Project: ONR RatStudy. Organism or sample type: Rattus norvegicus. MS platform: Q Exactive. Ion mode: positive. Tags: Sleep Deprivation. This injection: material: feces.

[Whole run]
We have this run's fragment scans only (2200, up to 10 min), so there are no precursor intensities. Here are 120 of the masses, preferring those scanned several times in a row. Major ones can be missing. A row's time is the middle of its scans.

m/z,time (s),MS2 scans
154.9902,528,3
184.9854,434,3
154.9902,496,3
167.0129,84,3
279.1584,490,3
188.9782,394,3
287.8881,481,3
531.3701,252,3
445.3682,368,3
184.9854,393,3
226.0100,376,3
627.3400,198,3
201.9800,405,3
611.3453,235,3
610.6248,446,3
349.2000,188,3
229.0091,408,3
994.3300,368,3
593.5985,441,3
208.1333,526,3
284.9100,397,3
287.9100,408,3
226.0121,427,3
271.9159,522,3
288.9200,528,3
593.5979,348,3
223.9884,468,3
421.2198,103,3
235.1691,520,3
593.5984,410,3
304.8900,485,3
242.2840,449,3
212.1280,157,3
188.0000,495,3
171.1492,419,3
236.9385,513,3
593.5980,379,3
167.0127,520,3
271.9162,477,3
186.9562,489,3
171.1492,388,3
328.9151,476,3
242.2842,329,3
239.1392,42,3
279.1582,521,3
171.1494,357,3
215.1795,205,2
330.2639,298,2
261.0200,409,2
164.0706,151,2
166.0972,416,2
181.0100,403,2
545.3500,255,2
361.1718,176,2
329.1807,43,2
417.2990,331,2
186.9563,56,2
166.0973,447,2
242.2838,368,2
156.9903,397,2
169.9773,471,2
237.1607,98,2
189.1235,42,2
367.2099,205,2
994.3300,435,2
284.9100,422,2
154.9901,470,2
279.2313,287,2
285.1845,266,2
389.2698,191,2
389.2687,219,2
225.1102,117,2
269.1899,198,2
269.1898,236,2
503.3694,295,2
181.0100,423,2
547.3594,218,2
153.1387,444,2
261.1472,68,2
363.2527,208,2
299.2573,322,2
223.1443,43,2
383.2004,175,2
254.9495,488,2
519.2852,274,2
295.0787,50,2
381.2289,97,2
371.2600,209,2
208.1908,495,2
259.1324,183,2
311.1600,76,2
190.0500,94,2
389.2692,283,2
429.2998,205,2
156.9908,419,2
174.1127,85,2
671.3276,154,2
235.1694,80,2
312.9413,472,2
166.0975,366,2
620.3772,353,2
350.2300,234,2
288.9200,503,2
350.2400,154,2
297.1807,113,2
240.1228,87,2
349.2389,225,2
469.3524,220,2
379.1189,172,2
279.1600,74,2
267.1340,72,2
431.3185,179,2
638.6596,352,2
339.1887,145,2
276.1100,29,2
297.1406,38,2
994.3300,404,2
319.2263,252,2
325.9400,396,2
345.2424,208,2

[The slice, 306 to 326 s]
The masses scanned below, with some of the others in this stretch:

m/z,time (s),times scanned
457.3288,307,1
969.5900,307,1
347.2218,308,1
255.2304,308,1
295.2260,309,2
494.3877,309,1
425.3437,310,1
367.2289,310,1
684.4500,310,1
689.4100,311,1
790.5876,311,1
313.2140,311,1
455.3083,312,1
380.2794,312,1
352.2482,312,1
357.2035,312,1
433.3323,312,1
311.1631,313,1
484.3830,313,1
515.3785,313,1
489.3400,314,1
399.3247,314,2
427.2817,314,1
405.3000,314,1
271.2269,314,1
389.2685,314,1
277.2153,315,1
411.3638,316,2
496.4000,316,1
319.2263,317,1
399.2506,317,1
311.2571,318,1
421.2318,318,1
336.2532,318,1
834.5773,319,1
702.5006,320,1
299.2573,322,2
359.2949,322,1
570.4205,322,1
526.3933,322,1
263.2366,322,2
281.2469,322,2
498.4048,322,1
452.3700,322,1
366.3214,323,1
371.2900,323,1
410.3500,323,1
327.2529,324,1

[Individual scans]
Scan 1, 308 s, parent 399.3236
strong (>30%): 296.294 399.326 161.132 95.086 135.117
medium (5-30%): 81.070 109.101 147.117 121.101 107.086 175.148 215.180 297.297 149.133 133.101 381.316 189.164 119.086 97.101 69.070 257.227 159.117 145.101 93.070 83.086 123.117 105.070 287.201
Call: Ion formula C27H43O2+; adduct and structure open. Estimated probability 1.00.
Peaks:
  m/z 69.070 C5H9+
  m/z 81.070 C6H9+
  m/z 83.086 C6H11+
  m/z 93.070 C7H9+
  m/z 95.086 C7H11+
  m/z 97.101 C7H13+
  m/z 105.070 C8H9+
  m/z 107.086 C8H11+
  m/z 109.101 C8H13+
  m/z 119.086 C9H11+
  m/z 121.101 C9H13+
  m/z 123.117 C9H15+
  m/z 133.101 C10H13+
  m/z 135.117 C10H15+
  m/z 145.101 C11H13+
  m/z 147.117 C11H15+
  m/z 149.133 C11H17+
  m/z 159.117 C12H15+
  m/z 161.132 C12H17+
  m/z 175.148 C13H19+
  m/z 189.164 C14H21+
  m/z 215.180 C16H23+
  m/z 257.227 C19H29+
  m/z 287.201 C19H27O2+
  m/z 381.316 C27H41O+ (H2O lost)
  m/z 399.326 C27H43O2+ (precursor)

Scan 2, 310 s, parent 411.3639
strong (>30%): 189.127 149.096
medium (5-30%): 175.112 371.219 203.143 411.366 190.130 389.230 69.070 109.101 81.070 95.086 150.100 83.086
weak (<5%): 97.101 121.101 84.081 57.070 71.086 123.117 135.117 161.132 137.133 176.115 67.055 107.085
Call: [M+H]+ of C29H46O; a weak lead is CC(C)=CCCC(C)CCCC(C)=CCCC1(C)CCc2cc(C)c(C)c(C)c2O1 or something close to it. Estimated probability 0.51.
Peaks:
  m/z 57.070 C4H9+
  m/z 69.070 C5H9+
  m/z 71.086 C5H11+
  m/z 81.070 C6H9+
  m/z 83.086 C6H11+
  m/z 95.086 C7H11+
  m/z 97.101 C7H13+
  m/z 109.101 C8H13+
  m/z 121.101 C9H13+
  m/z 149.096 C10H13O+
  m/z 175.112 C12H15O+
  m/z 189.127 C13H17O+
  m/z 203.143 C14H19O+
  m/z 411.366 C29H47O+ (precursor)
Chance of each structure:
  CC(C)=CCCC(C)CCCC(C)=CCCC1(C)CCc2cc(C)c(C)c(C)c2O1 as [M+H]+: 0.09
  CC(C)=CCCC(C)CCCC(C)CCCC1(C)CCc2c(C)c(O)c(C)c(C)c2O1 as [M+H-H2O]+: 0.06
  CC(C)=CCCC(C)CCCC(C)=CCCC1(C)CCc2c(C)cc(C)c(C)c2O1 as [M+H]+ (in silico): 0.03
  none of these: 0.82

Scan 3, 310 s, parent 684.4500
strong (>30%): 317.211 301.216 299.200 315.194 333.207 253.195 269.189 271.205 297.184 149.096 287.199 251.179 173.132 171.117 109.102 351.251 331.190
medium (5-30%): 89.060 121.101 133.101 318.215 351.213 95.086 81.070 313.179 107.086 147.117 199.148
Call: Tentative composition C40H62NO8+. Estimated probability 0.63.
Peaks:
  m/z 81.070 C6H9+
  m/z 95.086 C7H11+
  m/z 107.086 C8H11+
  m/z 109.102 C8H13+
  m/z 121.101 C9H13+
  m/z 133.101 C10H13+
  m/z 147.117 C11H15+
  m/z 149.096 C10H13O+
  m/z 171.117 C13H15+
  m/z 173.132 C13H17+
  m/z 199.148 C15H19+
  m/z 251.179 C19H23+
  m/z 253.195 C19H25+
  m/z 269.189 C19H25O+
  m/z 271.205 C19H27O+
  m/z 287.199 C19H27O2+
  m/z 297.184 C20H25O2+
  m/z 299.200 C20H27O2+
  m/z 301.216 C20H29O2+
  m/z 313.179 C20H25O3+
  m/z 315.194 C20H27O3+
  m/z 317.211 C20H29O3+
  m/z 331.190 C20H27O4+
  m/z 333.207 C20H29O4+
  m/z 351.213 C27H27+
  m/z 351.251 C21H35O4+

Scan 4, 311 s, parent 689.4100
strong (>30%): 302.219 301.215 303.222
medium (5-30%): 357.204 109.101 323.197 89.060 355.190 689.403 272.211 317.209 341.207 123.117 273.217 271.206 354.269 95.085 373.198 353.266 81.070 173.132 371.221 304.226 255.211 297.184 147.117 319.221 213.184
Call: Low-mass fragments fit 173.132 C13H17+, 147.117 C11H15+, 123.117 C9H15+, 109.101 C8H13+, 95.085 C7H11+, 89.060 C4H9O2+, 81.070 C6H9+.

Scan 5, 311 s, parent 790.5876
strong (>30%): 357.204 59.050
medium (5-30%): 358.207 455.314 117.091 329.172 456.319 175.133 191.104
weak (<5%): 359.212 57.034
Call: [M+NH4]+ of C39H80O14; best candidate, uncertain: CC(O)COC(C)COC(C)COC(C)COC(C)COC(C)COC(C)COC(C)COC(C)COC(C)COC(C)COC(C)COC(C)CO. Estimated probability 0.59.
Peaks:
  m/z 57.034 C3H5O+
  m/z 59.050 C3H7O+
  m/z 117.091 C6H13O2+
  m/z 175.133 C9H19O3+
  m/z 329.172 C20H25O4+
  m/z 357.204 C22H29O4+
Chance of each structure for C39H80O14 [M+NH4]+:
  CC(O)COC(C)COC(C)COC(C)COC(C)COC(C)COC(C)COC(C)COC(C)COC(C)COC(C)COC(C)COC(C)CO: 0.59
  none of these: 0.41

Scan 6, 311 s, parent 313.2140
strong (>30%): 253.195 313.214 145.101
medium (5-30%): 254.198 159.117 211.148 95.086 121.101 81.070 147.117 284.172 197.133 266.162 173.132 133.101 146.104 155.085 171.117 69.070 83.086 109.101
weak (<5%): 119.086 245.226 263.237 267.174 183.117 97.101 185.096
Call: Level 4: C21H29O2+.
Peaks:
  m/z 69.070 C5H9+
  m/z 81.070 C6H9+
  m/z 83.086 C6H11+
  m/z 95.086 C7H11+
  m/z 97.101 C7H13+
  m/z 109.101 C8H13+
  m/z 119.086 C9H11+
  m/z 121.101 C9H13+
  m/z 133.101 C10H13+
  m/z 145.101 C11H13+
  m/z 147.117 C11H15+
  m/z 155.085 C12H11+
  m/z 159.117 C12H15+
  m/z 171.117 C13H15+
  m/z 173.132 C13H17+
  m/z 183.117 C14H15+
  m/z 197.133 C15H17+
  m/z 211.148 C16H19+
  m/z 253.195 C19H25+ (C2H4O2 lost)
  m/z 267.174 C19H23O+ (C2H6O lost)
  m/z 313.214 C21H29O2+ (precursor)

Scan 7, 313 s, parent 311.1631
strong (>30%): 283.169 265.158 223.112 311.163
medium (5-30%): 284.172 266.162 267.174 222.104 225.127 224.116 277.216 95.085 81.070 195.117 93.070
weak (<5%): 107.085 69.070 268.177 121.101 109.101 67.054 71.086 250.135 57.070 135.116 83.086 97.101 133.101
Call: Ion formula C20H23O3+; adduct and structure open. Estimated probability 0.97.
Peaks:
  m/z 69.070 C5H9+
  m/z 81.070 C6H9+
  m/z 93.070 C7H9+
  m/z 95.085 C7H11+
  m/z 107.085 C8H11+
  m/z 109.101 C8H13+
  m/z 121.101 C9H13+
  m/z 195.117 C15H15+
  m/z 223.112 C16H15O+ (C4H8O2 lost)
  m/z 225.127 C16H17O+ (C4H6O2 lost)
  m/z 265.158 C19H21O+ (CH2O2 lost)
  m/z 267.174 C19H23O+ (CO2 lost)
  m/z 283.169 C19H23O2+ (CO lost)
  m/z 311.163 C20H23O3+ (precursor)

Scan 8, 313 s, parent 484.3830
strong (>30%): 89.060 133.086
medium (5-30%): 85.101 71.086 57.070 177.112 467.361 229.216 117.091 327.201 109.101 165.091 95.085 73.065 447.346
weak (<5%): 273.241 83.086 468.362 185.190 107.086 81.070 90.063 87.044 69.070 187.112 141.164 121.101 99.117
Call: [M+NH4]+ of C24H50O8; a weak lead is CCCCCCCCCCOCCOCCOCCOCCOCCOCCOCCO or something close to it. Estimated probability 0.66.
Peaks:
  m/z 57.070 C4H9+
  m/z 71.086 C5H11+
  m/z 73.065 C4H9O+
  m/z 83.086 C6H11+
  m/z 85.101 C6H13+
  m/z 89.060 C4H9O2+
  m/z 95.085 C7H11+
  m/z 107.086 C8H11+
  m/z 109.101 C8H13+
  m/z 117.091 C6H13O2+
  m/z 133.086 C6H13O3+
  m/z 165.091 C10H13O2+
  m/z 177.112 C8H17O4+
  m/z 185.190 C12H25O+
  m/z 229.216 C14H29O2+
  m/z 327.201 C14H31O8+
  m/z 467.361 C24H51O8+ (NH3 lost)

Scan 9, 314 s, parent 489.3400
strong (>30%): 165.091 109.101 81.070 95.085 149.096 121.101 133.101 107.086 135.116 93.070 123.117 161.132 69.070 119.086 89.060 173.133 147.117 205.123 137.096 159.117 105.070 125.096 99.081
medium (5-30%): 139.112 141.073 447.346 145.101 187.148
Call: Elutes with scan 8, and the two masses fit one molecule, C24H50O8, as [M+NH4]+ there and [M+Na]+ here. [M+Na]+ of C24H50O8; a weak lead is CCCCCCCCCCOCCOCCOCCOCCOCCOCCOCCO or something close to it. Estimated probability 0.62. Likely class: Organooxygen compounds. This ion alone may not settle the call.
Peaks:
  m/z 69.070 C5H9+
  m/z 81.070 C6H9+
  m/z 89.060 C4H9O2+
  m/z 93.070 C7H9+
  m/z 95.085 C7H11+
  m/z 99.081 C6H11O+
  m/z 105.070 C8H9+
  m/z 107.086 C8H11+
  m/z 109.101 C8H13+
  m/z 119.086 C9H11+
  m/z 121.101 C9H13+
  m/z 123.117 C9H15+
  m/z 125.096 C8H13O+
  m/z 133.101 C10H13+
  m/z 135.116 C10H15+
  m/z 137.096 C9H13O+
  m/z 139.112 C9H15O+
  m/z 145.101 C11H13+
  m/z 147.117 C11H15+
  m/z 149.096 C10H13O+
  m/z 159.117 C12H15+
  m/z 161.132 C12H17+
  m/z 165.091 C10H13O2+
  m/z 173.133 C13H17+
  m/z 187.148 C14H19+
  m/z 205.123 C13H17O2+

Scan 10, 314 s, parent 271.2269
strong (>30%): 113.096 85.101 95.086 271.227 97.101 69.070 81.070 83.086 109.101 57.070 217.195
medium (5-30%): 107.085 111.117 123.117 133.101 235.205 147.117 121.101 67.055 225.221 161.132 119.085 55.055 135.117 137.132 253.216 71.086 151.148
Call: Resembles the [M+H-H2O]+ spectrum of 9,10-Dihydroxystearic acid (CCCCCCCCC(O)C(O)CCCCCCCC(=O)O, m/z 299.2581); the precursor differs by -C2H4. Ion formula C16H31O3+. The formula is firmer than the structure.
Peaks:
  m/z 55.055 C4H7+
  m/z 57.070 C4H9+
  m/z 67.055 C5H7+
  m/z 69.070 C5H9+
  m/z 71.086 C5H11+
  m/z 81.070 C6H9+
  m/z 83.086 C6H11+
  m/z 85.101 C6H13+
  m/z 95.086 C7H11+
  m/z 97.101 C7H13+
  m/z 109.101 C8H13+
  m/z 111.117 C8H15+
  m/z 113.096 C7H13O+
  m/z 119.085 C9H11+
  m/z 123.117 C9H15+
  m/z 133.101 C10H13+
  m/z 147.117 C11H15+
  m/z 217.195 C16H25+ (3 H2O lost)
  m/z 225.221 C15H29O+ (CH2O2 lost)
  m/z 235.205 C16H27O+ (2 H2O lost)
  m/z 271.227 C16H31O3+ (precursor)

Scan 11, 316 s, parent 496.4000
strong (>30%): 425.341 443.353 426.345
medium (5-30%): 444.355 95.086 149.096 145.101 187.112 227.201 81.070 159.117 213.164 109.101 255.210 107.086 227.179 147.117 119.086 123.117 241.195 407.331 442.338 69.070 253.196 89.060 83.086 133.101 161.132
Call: Ion C29H54NO5+, likely [M+NH4]+ of C29H50O5; structure open. Estimated probability 0.96.
Peaks:
  m/z 69.070 C5H9+
  m/z 81.070 C6H9+
  m/z 83.086 C6H11+
  m/z 95.086 C7H11+
  m/z 107.086 C8H11+
  m/z 109.101 C8H13+
  m/z 119.086 C9H11+
  m/z 123.117 C9H15+
  m/z 133.101 C10H13+
  m/z 145.101 C11H13+
  m/z 147.117 C11H15+
  m/z 149.096 C10H13O+
  m/z 159.117 C12H15+
  m/z 161.132 C12H17+
  m/z 187.112 C13H15O+
  m/z 213.164 C16H21+
  m/z 227.179 C17H23+
  m/z 227.201 C14H27O2+
  m/z 241.195 C18H25+
  m/z 253.196 C19H25+
  m/z 255.210 C19H27+
  m/z 407.331 C29H43O+
  m/z 425.341 C29H45O2+
  m/z 443.353 C29H47O3+ (2 H2O + NH3 lost)

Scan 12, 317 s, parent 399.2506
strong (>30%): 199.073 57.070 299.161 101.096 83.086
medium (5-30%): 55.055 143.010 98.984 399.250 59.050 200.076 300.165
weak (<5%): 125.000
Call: Tri(butoxyethyl)phosphate, CCCCOCCOP(=O)(OCCOCCCC)OCCOCCCC; C18H39O7P, [M+H]+. No standard was run. Estimated probability 0.97.
Peaks:
  m/z 55.055 C4H7+
  m/z 57.070 C4H9+ (piece *CCCC)
  m/z 59.050 C3H7O+
  m/z 83.086 C6H11+
  m/z 98.984 H4O4P+
  m/z 101.096 C6H13O+ (piece *CCOCCCC)
  m/z 125.000 C2H6O4P+
  m/z 143.010 C2H8O5P+
  m/z 199.073 C6H16O5P+
  m/z 299.161 C12H28O6P+ (piece *OP(=O)(OCCOCCCC)OCCOCCCC)
  m/z 399.250 C18H40O7P+ (precursor)
Chance of each structure for C18H39O7P [M+H]+:
  Tri(butoxyethyl)phosphate, CCCCOCCOP(=O)(OCCOCCCC)OCCOCCCC: 0.97
  none of these: 0.03

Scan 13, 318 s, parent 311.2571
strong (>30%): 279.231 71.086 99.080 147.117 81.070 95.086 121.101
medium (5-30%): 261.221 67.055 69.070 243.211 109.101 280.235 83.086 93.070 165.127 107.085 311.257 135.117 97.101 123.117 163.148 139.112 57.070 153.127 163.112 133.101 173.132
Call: Tentatively the lipid FA 18:2;O methyl ester (C19H34O3, [M+H]+). Estimated probability 0.65.
Peaks:
  m/z 57.070 C4H9+
  m/z 67.055 C5H7+
  m/z 69.070 C5H9+
  m/z 71.086 C5H11+
  m/z 81.070 C6H9+
  m/z 83.086 C6H11+
  m/z 93.070 C7H9+
  m/z 95.086 C7H11+
  m/z 97.101 C7H13+
  m/z 99.080 C6H11O+
  m/z 107.085 C8H11+
  m/z 109.101 C8H13+
  m/z 121.101 C9H13+
  m/z 123.117 C9H15+
  m/z 133.101 C10H13+
  m/z 135.117 C10H15+
  m/z 139.112 C9H15O+
  m/z 147.117 C11H15+
  m/z 153.127 C10H17O+
  m/z 163.112 C11H15O+
  m/z 163.148 C12H19+
  m/z 165.127 C11H17O+
  m/z 243.211 C18H27+
  m/z 261.221 C18H29O+
  m/z 279.231 C18H31O2+ (CH4O lost)
  m/z 311.257 C19H35O3+ (precursor)

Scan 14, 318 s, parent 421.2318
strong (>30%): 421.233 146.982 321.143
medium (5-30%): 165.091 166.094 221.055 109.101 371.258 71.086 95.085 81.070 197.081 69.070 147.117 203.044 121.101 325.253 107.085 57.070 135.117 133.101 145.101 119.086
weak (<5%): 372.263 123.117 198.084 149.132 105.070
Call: Elutes with scan 12, and together they fit one molecule, C18H39O7P, as [M+H]+ there and [M+Na]+ here. Tri(butoxyethyl)phosphate, CCCCOCCOP(=O)(OCCOCCCC)OCCOCCCC; C18H39O7P, [M+Na]+. No standard was run. Estimated probability 1.00.
Peaks:
  m/z 57.070 C4H9+ (piece *CCCC)
  m/z 69.070 C5H9+
  m/z 71.086 C5H11+
  m/z 81.070 C6H9+
  m/z 95.085 C7H11+
  m/z 105.070 C8H9+
  m/z 107.085 C8H11+
  m/z 109.101 C8H13+
  m/z 119.086 C9H11+
  m/z 121.101 C9H13+
  m/z 123.117 C9H15+
  m/z 133.101 C10H13+
  m/z 135.117 C10H15+
  m/z 145.101 C11H13+
  m/z 146.982 C2H5NaO4P+
  m/z 147.117 C11H15+
  m/z 149.132 C11H17+
  m/z 165.091 C10H13O2+
  m/z 197.081 C10H13O4+
  m/z 203.044 C6H13NaO4P+
  m/z 221.055 C6H15NaO5P+
  m/z 321.143 C12H27NaO6P+
  m/z 325.253 C16H38O4P+ (C2HNaO3 lost)
  m/z 421.233 C18H39NaO7P+ (precursor)
Chance of each structure for C18H39O7P [M+Na]+:
  Tri(butoxyethyl)phosphate, CCCCOCCOP(=O)(OCCOCCCC)OCCOCCCC: 1.00
  none of these: 0.00

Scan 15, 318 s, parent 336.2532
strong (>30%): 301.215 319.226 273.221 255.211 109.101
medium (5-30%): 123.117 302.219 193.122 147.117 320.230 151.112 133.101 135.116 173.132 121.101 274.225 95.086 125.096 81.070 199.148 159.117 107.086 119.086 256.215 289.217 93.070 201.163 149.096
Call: Ion C20H34NO3+, likely [M+NH4]+ of C20H30O3; structure open. Estimated probability 0.98.
Peaks:
  m/z 81.070 C6H9+
  m/z 93.070 C7H9+
  m/z 95.086 C7H11+
  m/z 107.086 C8H11+
  m/z 109.101 C8H13+
  m/z 119.086 C9H11+
  m/z 121.101 C9H13+
  m/z 123.117 C9H15+
  m/z 125.096 C8H13O+
  m/z 133.101 C10H13+
  m/z 135.116 C10H15+
  m/z 147.117 C11H15+
  m/z 149.096 C10H13O+
  m/z 151.112 C10H15O+
  m/z 159.117 C12H15+
  m/z 173.132 C13H17+
  m/z 193.122 C12H17O2+
  m/z 201.163 C15H21+
  m/z 255.211 C19H27+
  m/z 273.221 C19H29O+ (CH5NO2 lost)
  m/z 289.217 C19H29O2+ (CH5NO lost)
  m/z 301.215 C20H29O2+ (H2O + NH3 lost)
  m/z 319.226 C20H31O3+ (NH3 lost)
Chance of each structure for C20H30O3 [M+NH4]+:
  Isosteviol, CC12CCC3C(CCC4C(C)(C(=O)O)CCCC34C)(CC1=O)C2: 0.31
  CC(C)C1=CC2(O)CCC3C(C)(C)CCCC34C(=O)OC24CC1: 0.05
  none of these: 0.64

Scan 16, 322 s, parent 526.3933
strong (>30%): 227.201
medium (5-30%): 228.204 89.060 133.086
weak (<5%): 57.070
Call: [M+NH4]+ of C26H52O9; a weak lead is CCCCCCCCCCCC(=O)OCCOCCOCCOCCOCCOCCOCCO or something close to it. Estimated probability 0.68.
Peaks:
  m/z 89.060 C4H9O2+
  m/z 133.086 C6H13O3+
  m/z 227.201 C14H27O2+

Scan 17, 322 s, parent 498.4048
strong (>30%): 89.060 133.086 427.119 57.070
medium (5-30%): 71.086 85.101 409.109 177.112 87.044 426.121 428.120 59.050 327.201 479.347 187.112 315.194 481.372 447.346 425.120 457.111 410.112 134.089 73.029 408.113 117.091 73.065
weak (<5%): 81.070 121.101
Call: Low-mass fragments fit 89.060 C4H9O2+, 87.044 C4H7O2+, 85.101 C6H13+, 73.029 C3H5O2+, 71.086 C5H11+, 59.050 C3H7O+, 57.070 C4H9+.

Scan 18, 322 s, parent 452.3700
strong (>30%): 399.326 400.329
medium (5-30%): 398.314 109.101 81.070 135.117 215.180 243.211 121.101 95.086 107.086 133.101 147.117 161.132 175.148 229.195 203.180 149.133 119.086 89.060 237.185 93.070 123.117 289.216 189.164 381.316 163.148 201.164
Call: Ion C27H50NO4+, likely [M+NH4]+ of C27H46O4; structure open. Estimated probability 0.92. Likely class: Steroids and steroid derivatives.
Peaks:
  m/z 81.070 C6H9+
  m/z 93.070 C7H9+
  m/z 95.086 C7H11+
  m/z 107.086 C8H11+
  m/z 109.101 C8H13+
  m/z 119.086 C9H11+
  m/z 121.101 C9H13+
  m/z 123.117 C9H15+
  m/z 133.101 C10H13+
  m/z 135.117 C10H15+
  m/z 147.117 C11H15+
  m/z 149.133 C11H17+
  m/z 161.132 C12H17+
  m/z 163.148 C12H19+
  m/z 175.148 C13H19+
  m/z 189.164 C14H21+
  m/z 201.164 C15H21+
  m/z 203.180 C15H23+
  m/z 215.180 C16H23+
  m/z 229.195 C17H25+
  m/z 237.185 C15H25O2+
  m/z 243.211 C18H27+
  m/z 381.316 C27H41O+
  m/z 399.326 C27H43O2+ (2 H2O + NH3 lost)
Chance of each structure for C27H46O4 [M+NH4]+:
  3beta,7beta-Dihydroxy-5beta-cholestan-26-oic acid, CC(CCCC(C)C1CCC2C3C(O)CC4CC(O)CCC4(C)C3CCC12C)C(=O)O: 0.29
  3beta,12alpha-Dihydroxy-5beta-cholestan-26-oic acid, CC(CCCC(C)C1CCC2C3CCC4CC(O)CCC4(C)C3CC(O)C12C)C(=O)O: 0.10
  none of these: 0.61

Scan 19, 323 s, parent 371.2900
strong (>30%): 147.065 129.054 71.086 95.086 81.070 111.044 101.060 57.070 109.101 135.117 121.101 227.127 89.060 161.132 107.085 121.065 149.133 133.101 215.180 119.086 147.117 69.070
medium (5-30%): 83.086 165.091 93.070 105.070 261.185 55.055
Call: Low-mass fragments fit 161.132 C12H17+, 149.133 C11H17+, 135.117 C10H15+, 133.101 C10H13+, 121.101 C9H13+, 119.086 C9H11+, 109.101 C8H13+, 107.085 C8H11+, 105.070 C8H9+, 95.086 C7H11+, 93.070 C7H9+, 89.060 C4H9O2+, 83.086 C6H11+, 81.070 C6H9+, 71.086 C5H11+, 69.070 C5H9+, 57.070 C4H9+, 55.055 C4H7+.

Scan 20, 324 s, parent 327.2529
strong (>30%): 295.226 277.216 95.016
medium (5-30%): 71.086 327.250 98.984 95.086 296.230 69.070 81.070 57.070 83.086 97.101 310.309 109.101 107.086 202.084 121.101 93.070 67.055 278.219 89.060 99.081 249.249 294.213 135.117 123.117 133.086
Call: Ion C19H35O4+, likely [M+H]+ of C19H34O4; structure open. Estimated probability 0.92.
Peaks:
  m/z 57.070 C4H9+
  m/z 67.055 C5H7+
  m/z 69.070 C5H9+
  m/z 71.086 C5H11+
  m/z 81.070 C6H9+
  m/z 83.086 C6H11+
  m/z 93.070 C7H9+
  m/z 95.086 C7H11+
  m/z 97.101 C7H13+
  m/z 99.081 C6H11O+
  m/z 107.086 C8H11+
  m/z 109.101 C8H13+
  m/z 121.101 C9H13+
  m/z 123.117 C9H15+
  m/z 135.117 C10H15+
  m/z 277.216 C18H29O2+
  m/z 295.226 C18H31O3+ (CH4O lost)
  m/z 327.250 C19H35O4+ (precursor)

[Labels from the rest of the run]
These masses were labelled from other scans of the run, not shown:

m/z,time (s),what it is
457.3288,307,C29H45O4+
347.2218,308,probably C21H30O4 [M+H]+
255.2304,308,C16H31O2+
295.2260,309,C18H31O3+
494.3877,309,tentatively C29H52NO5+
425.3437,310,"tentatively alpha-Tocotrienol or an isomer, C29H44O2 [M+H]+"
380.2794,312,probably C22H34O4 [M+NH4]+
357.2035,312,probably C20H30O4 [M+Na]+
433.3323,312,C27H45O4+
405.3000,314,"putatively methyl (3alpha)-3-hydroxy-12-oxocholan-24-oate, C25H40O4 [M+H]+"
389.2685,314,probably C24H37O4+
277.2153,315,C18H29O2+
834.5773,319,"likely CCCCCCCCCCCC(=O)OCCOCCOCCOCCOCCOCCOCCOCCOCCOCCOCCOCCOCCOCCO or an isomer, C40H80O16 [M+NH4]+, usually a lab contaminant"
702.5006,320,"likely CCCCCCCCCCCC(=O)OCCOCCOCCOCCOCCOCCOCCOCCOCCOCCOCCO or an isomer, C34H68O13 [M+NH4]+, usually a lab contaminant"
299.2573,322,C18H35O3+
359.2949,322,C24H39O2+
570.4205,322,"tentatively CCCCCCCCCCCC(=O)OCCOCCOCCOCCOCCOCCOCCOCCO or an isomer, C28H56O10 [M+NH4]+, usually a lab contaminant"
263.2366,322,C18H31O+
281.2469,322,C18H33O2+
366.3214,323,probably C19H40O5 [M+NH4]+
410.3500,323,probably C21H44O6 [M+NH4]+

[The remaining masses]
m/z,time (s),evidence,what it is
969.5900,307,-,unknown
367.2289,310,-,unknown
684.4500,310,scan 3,tentatively C40H62NO8+
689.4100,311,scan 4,unknown
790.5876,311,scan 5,"tentatively CC(O)COC(C)COC(C)COC(C)COC(C)COC(C)COC(C)COC(C)COC(C)COC(C)COC(C)COC(C)COC(C)CO, C39H80O14 [M+NH4]+, usually a lab contaminant"
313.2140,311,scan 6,C21H29O2+
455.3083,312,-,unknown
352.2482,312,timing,probably [M+NH4]+ of the molecule that gives 357.2035 (C20H30O4)
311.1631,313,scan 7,C20H23O3+
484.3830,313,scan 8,"tentatively CCCCCCCCCCOCCOCCOCCOCCOCCOCCOCCO or an isomer, C24H50O8 [M+NH4]+, usually a lab contaminant"
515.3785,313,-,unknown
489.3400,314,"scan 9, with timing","probably [M+Na]+ of the molecule that gives 484.3830 (tentatively CCCCCCCCCCOCCOCCOCCOCCOCCOCCOCCO or an isomer), usually a lab contaminant"
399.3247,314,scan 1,C27H43O2+
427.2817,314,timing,probably [M+Na]+ of the molecule that gives 405.3000 (C25H40O4)
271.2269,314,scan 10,C16H31O3+
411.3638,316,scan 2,"tentatively CC(C)=CCCC(C)CCCC(C)=CCCC1(C)CCc2cc(C)c(C)c(C)c2O1 or an isomer, C29H46O [M+H]+"
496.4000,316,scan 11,probably C29H50O5 [M+NH4]+
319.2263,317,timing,probably [M+H]+ of the molecule that gives 336.2532 (C20H30O3)
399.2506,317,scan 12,"Tri(butoxyethyl)phosphate, C18H39O7P [M+H]+, usually a lab contaminant"
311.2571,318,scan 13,"tentatively FA 18:2;O methyl ester, C19H34O3 [M+H]+"
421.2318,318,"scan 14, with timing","probably [M+Na]+ of the molecule that gives 399.2506 (Tri(butoxyethyl)phosphate), usually a lab contaminant"
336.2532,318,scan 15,probably C20H30O3 [M+NH4]+
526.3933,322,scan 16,"tentatively CCCCCCCCCCCC(=O)OCCOCCOCCOCCOCCOCCOCCO or an isomer, C26H52O9 [M+NH4]+, usually a lab contaminant"
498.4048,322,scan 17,unknown
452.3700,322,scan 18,probably C27H46O4 [M+NH4]+
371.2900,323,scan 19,unknown
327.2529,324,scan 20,probably C19H34O4 [M+H]+

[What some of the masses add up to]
- At 312 s, 2 masses probably come from one molecule, C20H30O4: 357.2035 [M+Na]+ and 352.2482 [M+NH4]+.
- At 313 s, 2 masses probably come from one molecule, tentatively CCCCCCCCCCOCCOCCOCCOCCOCCOCCOCCO or an isomer (C24H50O8), usually a lab contaminant: 484.3830 [M+NH4]+ and 489.3400 [M+Na]+.
- At 314 s, 2 masses probably come from one molecule, putatively methyl (3alpha)-3-hydroxy-12-oxocholan-24-oate (C25H40O4): 405.3000 [M+H]+ and 427.2817 [M+Na]+.
- At 317 s, 2 masses probably come from one molecule, Tri(butoxyethyl)phosphate (C18H39O7P), usually a lab contaminant: 399.2506 [M+H]+ and 421.2318 [M+Na]+.
- At 318 s, 2 masses probably come from one molecule, C20H30O3: 336.2532 [M+NH4]+ and 319.2263 [M+H]+.